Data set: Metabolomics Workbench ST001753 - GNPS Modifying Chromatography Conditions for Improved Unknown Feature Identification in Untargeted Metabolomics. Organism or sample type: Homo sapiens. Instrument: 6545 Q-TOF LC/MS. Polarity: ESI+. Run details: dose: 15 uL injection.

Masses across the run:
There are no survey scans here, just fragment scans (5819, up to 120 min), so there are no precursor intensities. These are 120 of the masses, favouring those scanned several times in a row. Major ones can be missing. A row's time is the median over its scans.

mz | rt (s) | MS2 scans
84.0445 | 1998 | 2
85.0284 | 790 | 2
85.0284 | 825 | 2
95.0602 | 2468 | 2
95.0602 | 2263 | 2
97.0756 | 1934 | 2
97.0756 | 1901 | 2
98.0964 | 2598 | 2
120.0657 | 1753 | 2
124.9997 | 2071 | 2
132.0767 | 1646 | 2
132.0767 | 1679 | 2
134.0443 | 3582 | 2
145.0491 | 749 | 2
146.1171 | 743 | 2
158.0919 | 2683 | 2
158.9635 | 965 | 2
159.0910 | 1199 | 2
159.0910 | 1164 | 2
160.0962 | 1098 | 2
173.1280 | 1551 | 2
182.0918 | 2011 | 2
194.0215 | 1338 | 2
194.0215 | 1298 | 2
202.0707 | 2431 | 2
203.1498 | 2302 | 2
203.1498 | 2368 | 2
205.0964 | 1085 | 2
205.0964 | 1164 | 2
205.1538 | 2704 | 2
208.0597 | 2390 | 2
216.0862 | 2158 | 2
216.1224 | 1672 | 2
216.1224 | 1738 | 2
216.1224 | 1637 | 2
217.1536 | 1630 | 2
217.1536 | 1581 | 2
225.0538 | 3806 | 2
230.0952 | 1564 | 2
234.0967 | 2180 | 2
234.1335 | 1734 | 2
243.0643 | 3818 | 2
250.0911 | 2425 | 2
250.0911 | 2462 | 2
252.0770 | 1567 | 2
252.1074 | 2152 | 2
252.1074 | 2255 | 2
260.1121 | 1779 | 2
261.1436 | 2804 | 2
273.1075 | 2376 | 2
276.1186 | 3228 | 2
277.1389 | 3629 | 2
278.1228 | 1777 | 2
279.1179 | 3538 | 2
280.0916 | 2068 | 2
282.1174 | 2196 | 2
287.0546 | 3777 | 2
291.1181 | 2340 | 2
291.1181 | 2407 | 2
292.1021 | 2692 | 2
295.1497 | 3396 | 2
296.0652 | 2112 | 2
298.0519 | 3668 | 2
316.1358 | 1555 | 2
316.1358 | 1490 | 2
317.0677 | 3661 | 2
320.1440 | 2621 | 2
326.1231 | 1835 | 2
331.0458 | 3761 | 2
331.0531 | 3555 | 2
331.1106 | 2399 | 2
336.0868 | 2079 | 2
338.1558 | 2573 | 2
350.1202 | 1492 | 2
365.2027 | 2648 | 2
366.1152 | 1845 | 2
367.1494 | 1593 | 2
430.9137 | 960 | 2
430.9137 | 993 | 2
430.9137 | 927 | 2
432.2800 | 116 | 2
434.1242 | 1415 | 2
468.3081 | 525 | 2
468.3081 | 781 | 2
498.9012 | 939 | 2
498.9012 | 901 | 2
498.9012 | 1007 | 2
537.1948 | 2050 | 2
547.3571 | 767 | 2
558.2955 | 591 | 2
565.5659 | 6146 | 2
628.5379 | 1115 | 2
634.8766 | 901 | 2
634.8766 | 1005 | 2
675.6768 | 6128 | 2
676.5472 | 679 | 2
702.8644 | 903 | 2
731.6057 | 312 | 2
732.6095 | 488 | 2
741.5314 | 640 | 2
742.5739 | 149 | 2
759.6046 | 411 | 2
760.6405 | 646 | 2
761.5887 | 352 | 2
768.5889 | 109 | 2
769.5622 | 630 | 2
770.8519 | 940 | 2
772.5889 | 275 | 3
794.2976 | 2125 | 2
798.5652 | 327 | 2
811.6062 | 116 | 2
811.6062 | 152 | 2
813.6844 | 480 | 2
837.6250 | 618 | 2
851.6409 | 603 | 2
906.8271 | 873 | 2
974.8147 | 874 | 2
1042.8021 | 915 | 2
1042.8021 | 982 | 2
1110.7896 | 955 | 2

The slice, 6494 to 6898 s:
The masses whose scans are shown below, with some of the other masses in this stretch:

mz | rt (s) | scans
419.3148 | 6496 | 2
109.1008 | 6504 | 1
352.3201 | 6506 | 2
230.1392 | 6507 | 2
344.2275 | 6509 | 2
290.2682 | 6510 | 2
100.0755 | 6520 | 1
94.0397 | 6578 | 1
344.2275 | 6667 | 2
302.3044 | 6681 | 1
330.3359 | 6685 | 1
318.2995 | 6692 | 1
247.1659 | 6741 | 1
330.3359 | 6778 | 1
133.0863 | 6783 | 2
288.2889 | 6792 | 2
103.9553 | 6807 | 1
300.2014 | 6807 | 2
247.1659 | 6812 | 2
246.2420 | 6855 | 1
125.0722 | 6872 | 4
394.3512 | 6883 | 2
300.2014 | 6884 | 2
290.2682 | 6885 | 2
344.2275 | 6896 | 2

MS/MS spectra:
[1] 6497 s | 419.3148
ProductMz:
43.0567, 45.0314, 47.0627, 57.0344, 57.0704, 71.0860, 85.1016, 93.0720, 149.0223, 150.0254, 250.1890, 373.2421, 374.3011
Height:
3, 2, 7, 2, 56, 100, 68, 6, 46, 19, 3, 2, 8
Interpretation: Tentative formulas, best first: C26H43O4+ 0.83. The first would be C26H42O4 as [M+H]+. If C26H43O4+: fragments: 149.0223 C8H5O3+, 85.1016 C6H13+, 71.0860 C5H11+, 57.0704 C4H9+. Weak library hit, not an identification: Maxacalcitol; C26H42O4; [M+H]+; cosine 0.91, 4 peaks.

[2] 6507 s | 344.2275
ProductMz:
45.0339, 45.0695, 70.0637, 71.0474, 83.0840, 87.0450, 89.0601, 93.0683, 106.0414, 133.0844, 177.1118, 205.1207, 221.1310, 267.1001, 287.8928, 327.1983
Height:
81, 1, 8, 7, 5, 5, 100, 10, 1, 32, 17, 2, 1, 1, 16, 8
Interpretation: [M+NH4]+ of C14H30O8; best candidate, uncertain: heptaethylene glycol, OCCOCCOCCOCCOCCOCCOCCO. Likely class: Organooxygen compounds.
Annotated peaks: 45.0339 = C2H5O+; 87.0450 = C4H7O2+; 89.0601 = C4H9O2+; 177.1118 = C8H17O4+
Chance of each structure for C14H30O8 [M+NH4]+: heptaethylene glycol, OCCOCCOCCOCCOCCOCCOCCO (51%); none of these (49%)

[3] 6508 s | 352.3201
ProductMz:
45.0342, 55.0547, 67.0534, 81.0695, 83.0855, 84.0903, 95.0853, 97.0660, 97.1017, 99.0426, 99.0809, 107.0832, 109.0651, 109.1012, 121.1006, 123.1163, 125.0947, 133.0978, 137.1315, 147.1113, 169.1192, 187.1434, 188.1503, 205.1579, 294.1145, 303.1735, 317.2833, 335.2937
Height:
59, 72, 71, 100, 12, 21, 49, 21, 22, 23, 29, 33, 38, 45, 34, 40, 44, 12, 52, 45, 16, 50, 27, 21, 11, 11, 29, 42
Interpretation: Ion formula probably C22H42NO2+.
Annotated peaks: 45.0342 = C2H5O+; 55.0547 = C4H7+; 67.0534 = C5H7+; 81.0695 = C6H9+; 83.0855 = C6H11+; 95.0853 = C7H11+; 97.1017 = C7H13+; 99.0809 = C6H11O+; 109.0651 = C7H9O+; 109.1012 = C8H13+; 121.1006 = C9H13+; 123.1163 = C9H15+; 137.1315 = C10H17+; 317.2833 = C22H37O+ loss of H2O + NH3; 335.2937 = C22H39O2+ loss of NH3

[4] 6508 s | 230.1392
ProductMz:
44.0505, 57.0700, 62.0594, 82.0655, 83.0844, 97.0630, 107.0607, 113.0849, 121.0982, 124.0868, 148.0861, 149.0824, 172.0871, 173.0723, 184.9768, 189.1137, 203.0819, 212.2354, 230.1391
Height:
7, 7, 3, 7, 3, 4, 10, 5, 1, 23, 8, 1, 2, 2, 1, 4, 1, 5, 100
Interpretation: The ion is C12H16N5+. Likely class: Diazines. This scan alone may not settle the call.
Annotated peaks: 44.0505 = C2H6N+; 57.0700 = C4H9+; 82.0655 = C5H8N+; 83.0844 = C6H11+; 107.0607 = C6H7N2+; 124.0868 = C6H10N3+; 148.0861 = C8H10N3+ loss of C4H6N2; 149.0824 = C7H9N4+ loss of C5H7N; 172.0871 = C10H10N3+ loss of C2H6N2; 189.1137 = C10H13N4+ loss of C2H3N; 230.1391 = C12H16N5+ (precursor)

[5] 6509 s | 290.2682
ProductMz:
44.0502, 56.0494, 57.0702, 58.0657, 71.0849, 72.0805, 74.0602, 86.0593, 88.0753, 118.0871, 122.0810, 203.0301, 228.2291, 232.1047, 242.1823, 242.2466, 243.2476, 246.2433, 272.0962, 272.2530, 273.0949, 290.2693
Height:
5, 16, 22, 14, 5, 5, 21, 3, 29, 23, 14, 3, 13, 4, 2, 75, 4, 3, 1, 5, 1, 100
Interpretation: [M+H]+ of C16H35NO3; a weak lead is N,N-bis(2-hydroxyethyl)dodecan-1-amine oxide, CCCCCCCCCCCC[N+]([O-])(CCO)CCO or something close to it. Likely class: Organonitrogen compounds.
Annotated peaks: 44.0502 = C2H6N+; 56.0494 = C3H6N+; 57.0702 = C4H9+; 58.0657 = C3H8N+; 71.0849 = C5H11+; 72.0805 = C4H10N+; 74.0602 = C3H8NO+; 86.0593 = C4H8NO+; 88.0753 = C4H10NO+; 118.0871 = C5H12NO2+; 122.0810 = C4H12NO3+; 242.2466 = C15H32NO+ loss of CH4O2; 246.2433 = C14H32NO2+ loss of C2H4O; 290.2693 = C16H36NO3+ (precursor)
Chance of each structure for C16H35NO3 [M+H]+: N,N-bis(2-hydroxyethyl)dodecan-1-amine oxide, CCCCCCCCCCCC[N+]([O-])(CCO)CCO (30%); none of these (70%)

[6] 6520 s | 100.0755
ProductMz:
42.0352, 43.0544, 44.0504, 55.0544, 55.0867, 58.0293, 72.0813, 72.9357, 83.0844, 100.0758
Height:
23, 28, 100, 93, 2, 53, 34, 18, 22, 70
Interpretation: Ion C5H10NO+, likely [M+H]+ of C5H9NO; structure open.
Annotated peaks: 43.0544 = C3H7+ loss of C2H3NO; 44.0504 = C2H6N+ loss of C3H4O; 55.0544 = C4H7+ loss of CH3NO; 58.0293 = C2H4NO+ loss of C3H6; 72.0813 = C4H10N+ loss of CO; 100.0758 = C5H10NO+ (precursor)

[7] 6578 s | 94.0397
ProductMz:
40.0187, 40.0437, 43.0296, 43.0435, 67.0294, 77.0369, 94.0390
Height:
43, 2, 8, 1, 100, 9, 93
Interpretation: Ion C4H4N3+, likely [M+H]+ of C4H3N3; structure open.
Annotated peaks: 40.0187 = C2H2N+ loss of C2H2N2; 67.0294 = C3H3N2+ loss of HCN; 94.0390 = C4H4N3+ (precursor)
Chance of each structure for C4H3N3 [M+H]+: 2-(cyanomethylideneamino)acetonitrile, N#CC=NCC#N (4%); 1H-imidazole-5-carbonitrile, N#Cc1cnc[nH]1 (4%); 2-(aminomethylidene)propanedinitrile, N#CC(C#N)=CN (3%); none of these (89%)

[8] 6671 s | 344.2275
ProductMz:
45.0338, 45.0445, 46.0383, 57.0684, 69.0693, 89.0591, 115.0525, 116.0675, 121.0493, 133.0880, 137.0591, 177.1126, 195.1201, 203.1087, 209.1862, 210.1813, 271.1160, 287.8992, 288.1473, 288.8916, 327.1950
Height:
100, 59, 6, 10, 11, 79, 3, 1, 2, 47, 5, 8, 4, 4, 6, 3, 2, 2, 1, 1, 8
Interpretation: The ion is C14H34NO8+. Likely class: Organooxygen compounds.
Annotated peaks: 45.0338 = C2H5O+; 69.0693 = C5H9+; 89.0591 = C4H9O2+; 137.0591 = C8H9O2+; 177.1126 = C8H17O4+

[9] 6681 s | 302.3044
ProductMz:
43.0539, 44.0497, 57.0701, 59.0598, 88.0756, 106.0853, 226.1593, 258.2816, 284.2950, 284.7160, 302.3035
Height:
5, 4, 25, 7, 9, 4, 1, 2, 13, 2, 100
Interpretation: Tentative: 2,2'-(Tetradecylimino)diethanol (C18H39NO2, [M+H]+), CCCCCCCCCCCCCCN(CCO)CCO, or a close isomer. The spectrum does not place double bonds or branches.
Annotated peaks: 43.0539 = C3H7+; 44.0497 = C2H6N+; 57.0701 = C4H9+; 88.0756 = C4H10NO+; 106.0853 = C4H12NO2+; 284.2950 = C18H38NO+ loss of H2O; 302.3035 = C18H40NO2+ (precursor)

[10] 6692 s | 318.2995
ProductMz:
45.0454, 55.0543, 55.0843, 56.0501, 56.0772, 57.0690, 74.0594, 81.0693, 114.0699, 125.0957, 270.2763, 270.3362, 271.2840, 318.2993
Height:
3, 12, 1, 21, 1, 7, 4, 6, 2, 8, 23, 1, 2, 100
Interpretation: Ion formula probably C18H40NO3+.
Annotated peaks: 55.0543 = C4H7+; 56.0501 = C3H6N+; 57.0690 = C4H9+; 74.0594 = C3H8NO+; 81.0693 = C6H9+; 125.0957 = C8H13O+; 318.2993 = C18H40NO3+ (precursor)
Chance of each structure for C18H39NO3 [M+H]+: N,N-bis(2-hydroxyethyl)tetradecan-1-amine oxide, CCCCCCCCCCCCCC[N+]([O-])(CCO)CCO (19%); none of these (81%)

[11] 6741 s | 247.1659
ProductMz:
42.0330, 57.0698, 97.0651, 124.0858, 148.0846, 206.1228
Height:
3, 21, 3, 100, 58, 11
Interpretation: The ion is C12H19N6+. Another ion of the same compound would help confirm this.
Annotated peaks: 57.0698 = C4H9+; 124.0858 = C6H10N3+

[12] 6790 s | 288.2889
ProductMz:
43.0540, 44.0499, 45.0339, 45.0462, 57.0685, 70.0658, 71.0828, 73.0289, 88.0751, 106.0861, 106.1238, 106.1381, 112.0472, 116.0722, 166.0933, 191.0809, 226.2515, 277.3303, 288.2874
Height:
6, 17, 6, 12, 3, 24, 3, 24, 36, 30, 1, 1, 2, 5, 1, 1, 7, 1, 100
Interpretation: Ion C17H38NO2+, likely [M+H]+ of C17H37NO2; structure open.
Annotated peaks: 43.0540 = C3H7+; 44.0499 = C2H6N+; 45.0339 = C2H5O+; 70.0658 = C4H8N+; 73.0289 = C3H5O2+; 88.0751 = C4H10NO+; 106.0861 = C4H12NO2+; 226.2515 = C15H32N+ loss of C2H6O2; 288.2874 = C17H38NO2+ (precursor)

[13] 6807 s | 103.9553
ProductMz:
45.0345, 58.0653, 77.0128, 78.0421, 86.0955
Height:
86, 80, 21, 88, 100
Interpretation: Formula: undetermined. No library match.

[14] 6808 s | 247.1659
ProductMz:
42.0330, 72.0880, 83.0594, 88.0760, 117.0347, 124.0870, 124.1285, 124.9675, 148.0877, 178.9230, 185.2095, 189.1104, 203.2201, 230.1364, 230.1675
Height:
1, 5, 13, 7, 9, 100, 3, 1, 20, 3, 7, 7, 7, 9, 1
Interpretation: The ion is C12H19N6+. Another ion of the same compound would help confirm this.
Annotated peaks: 83.0594 = C4H7N2+; 124.0870 = C6H10N3+; 148.0877 = C8H10N3+ loss of C4H9N3

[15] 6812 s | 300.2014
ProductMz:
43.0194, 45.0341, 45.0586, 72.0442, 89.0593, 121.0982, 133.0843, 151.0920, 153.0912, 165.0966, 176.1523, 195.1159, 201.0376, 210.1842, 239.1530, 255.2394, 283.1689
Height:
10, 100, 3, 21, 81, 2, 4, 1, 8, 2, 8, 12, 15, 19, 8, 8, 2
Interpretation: The ion is C12H30NO7+.
Annotated peaks: 45.0341 = C2H5O+; 89.0593 = C4H9O2+; 153.0912 = C9H13O2+

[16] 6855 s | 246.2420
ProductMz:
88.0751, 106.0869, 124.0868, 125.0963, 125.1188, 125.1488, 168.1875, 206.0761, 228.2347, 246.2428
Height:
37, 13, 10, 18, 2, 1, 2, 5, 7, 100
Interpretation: The ion is C14H32NO2+. Likely class: Fatty Acyls.
Annotated peaks: 125.0963 = C8H13O+; 246.2428 = C14H32NO2+ (precursor)

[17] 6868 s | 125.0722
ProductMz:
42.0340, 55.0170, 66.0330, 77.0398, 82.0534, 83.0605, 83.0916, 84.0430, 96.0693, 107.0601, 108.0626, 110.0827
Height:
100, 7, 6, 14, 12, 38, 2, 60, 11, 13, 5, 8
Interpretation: Ion formula probably C6H9N2O+.
Annotated peaks: 42.0340 = C2H4N+ loss of C4H5NO; 55.0170 = C3H3O+ loss of C3H6N2; 66.0330 = C4H4N+ loss of C2H5NO; 83.0605 = C4H7N2+ loss of C2H2O; 107.0601 = C6H7N2+ loss of H2O

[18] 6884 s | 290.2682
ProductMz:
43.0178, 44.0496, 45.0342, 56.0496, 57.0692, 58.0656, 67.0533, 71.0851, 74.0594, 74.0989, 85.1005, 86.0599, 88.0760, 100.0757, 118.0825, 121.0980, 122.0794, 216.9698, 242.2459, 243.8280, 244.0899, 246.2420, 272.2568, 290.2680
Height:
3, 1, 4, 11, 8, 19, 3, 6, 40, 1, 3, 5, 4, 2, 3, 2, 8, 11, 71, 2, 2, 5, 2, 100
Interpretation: The ion is C16H36NO3+.

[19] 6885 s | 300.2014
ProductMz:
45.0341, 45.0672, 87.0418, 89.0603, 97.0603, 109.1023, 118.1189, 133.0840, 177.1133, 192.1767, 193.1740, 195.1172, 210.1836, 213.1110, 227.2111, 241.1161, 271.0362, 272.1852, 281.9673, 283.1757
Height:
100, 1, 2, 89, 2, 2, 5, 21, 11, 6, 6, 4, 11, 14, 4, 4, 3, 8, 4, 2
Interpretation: Likely Hexaethylene glycol, OCCOCCOCCOCCOCCOCCO (C12H26O7, [M+NH4]+).
Annotated peaks: 45.0341 = C2H5O+; 89.0603 = C4H9O2+ from *CCOCCO
Chance of each structure for C12H26O7 [M+NH4]+: Hexaethylene glycol, OCCOCCOCCOCCOCCOCCO (89%); none of these (11%)

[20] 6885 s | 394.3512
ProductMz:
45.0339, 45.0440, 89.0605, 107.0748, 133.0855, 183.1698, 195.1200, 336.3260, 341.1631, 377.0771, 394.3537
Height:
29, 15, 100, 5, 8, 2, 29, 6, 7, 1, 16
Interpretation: Ion formula probably C21H48NO5+. This scan alone may not settle the call.
Annotated peaks: 45.0339 = C2H5O+; 394.3537 = C21H48NO5+ (precursor)
Chance of each structure for C21H44O5 [M+NH4]+: 2-[2-[2-(2-tridecoxyethoxy)ethoxy]ethoxy]ethanol, CCCCCCCCCCCCCOCCOCCOCCOCCO (27%); none of these (73%)

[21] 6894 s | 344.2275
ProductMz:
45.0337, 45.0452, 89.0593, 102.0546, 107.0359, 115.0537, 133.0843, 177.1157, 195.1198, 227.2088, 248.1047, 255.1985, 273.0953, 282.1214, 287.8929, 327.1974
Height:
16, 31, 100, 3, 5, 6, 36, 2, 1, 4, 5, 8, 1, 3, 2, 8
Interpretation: Likely heptaethylene glycol, OCCOCCOCCOCCOCCOCCOCCO (C14H30O8, [M+NH4]+). Likely class: Organooxygen compounds. This scan alone may not settle the call.
Annotated peaks: 45.0337 = C2H5O+; 89.0593 = C4H9O2+ from *CCOCCO; 115.0537 = C9H7+
Chance of each structure for C14H30O8 [M+NH4]+: heptaethylene glycol, OCCOCCOCCOCCOCCOCCOCCO (82%); none of these (18%)

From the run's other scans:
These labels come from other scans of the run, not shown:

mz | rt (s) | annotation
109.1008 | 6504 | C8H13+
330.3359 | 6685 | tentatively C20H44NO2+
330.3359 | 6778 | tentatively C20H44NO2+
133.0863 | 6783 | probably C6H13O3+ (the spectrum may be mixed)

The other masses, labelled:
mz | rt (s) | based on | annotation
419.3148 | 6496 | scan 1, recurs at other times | not assigned (perhaps background, or a peak's tail)
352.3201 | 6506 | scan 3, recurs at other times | tentatively C22H42NO2+ (perhaps background, or a peak's tail)
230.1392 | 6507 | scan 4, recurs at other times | probably C12H16N5+ (perhaps background, or a peak's tail)
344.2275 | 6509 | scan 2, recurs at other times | tentatively heptaethylene glycol, C14H30O8 [M+NH4]+, usually a lab contaminant (perhaps background, or a peak's tail)
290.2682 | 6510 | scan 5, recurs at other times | tentatively N,N-bis(2-hydroxyethyl)dodecan-1-amine oxide or an isomer, C16H35NO3 [M+H]+, usually a lab contaminant (perhaps background, or a peak's tail)
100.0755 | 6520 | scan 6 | probably C5H9NO [M+H]+
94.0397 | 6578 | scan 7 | probably C4H3N3 [M+H]+
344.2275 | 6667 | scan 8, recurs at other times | C14H34NO8+ (perhaps background, or a peak's tail)
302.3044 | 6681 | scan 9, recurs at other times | tentatively 2,2'-(Tetradecylimino)diethanol or an isomer, C18H39NO2 [M+H]+, usually a lab contaminant (perhaps background, or a peak's tail)
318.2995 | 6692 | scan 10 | tentatively C18H40NO3+
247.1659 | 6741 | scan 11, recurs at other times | probably C12H19N6+ (perhaps background, or a peak's tail)
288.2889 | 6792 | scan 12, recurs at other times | probably C17H37NO2 [M+H]+ (perhaps background, or a peak's tail)
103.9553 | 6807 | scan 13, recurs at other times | not assigned (perhaps background, or a peak's tail)
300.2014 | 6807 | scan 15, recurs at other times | C12H30NO7+ (perhaps background, or a peak's tail)
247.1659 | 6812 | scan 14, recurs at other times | probably C12H19N6+ (perhaps background, or a peak's tail)
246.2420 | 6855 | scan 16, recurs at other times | C14H32NO2+ (perhaps background, or a peak's tail)
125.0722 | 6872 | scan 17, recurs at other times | tentatively C6H9N2O+ (perhaps background, or a peak's tail)
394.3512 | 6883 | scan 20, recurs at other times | tentatively C21H48NO5+ (perhaps background, or a peak's tail)
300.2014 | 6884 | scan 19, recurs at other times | likely Hexaethylene glycol, C12H26O7 [M+NH4]+, usually a lab contaminant (perhaps background, or a peak's tail)
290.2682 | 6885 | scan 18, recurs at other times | probably C16H36NO3+ (perhaps background, or a peak's tail)
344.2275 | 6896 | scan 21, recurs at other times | likely heptaethylene glycol, C14H30O8 [M+NH4]+, usually a lab contaminant (perhaps background, or a peak's tail)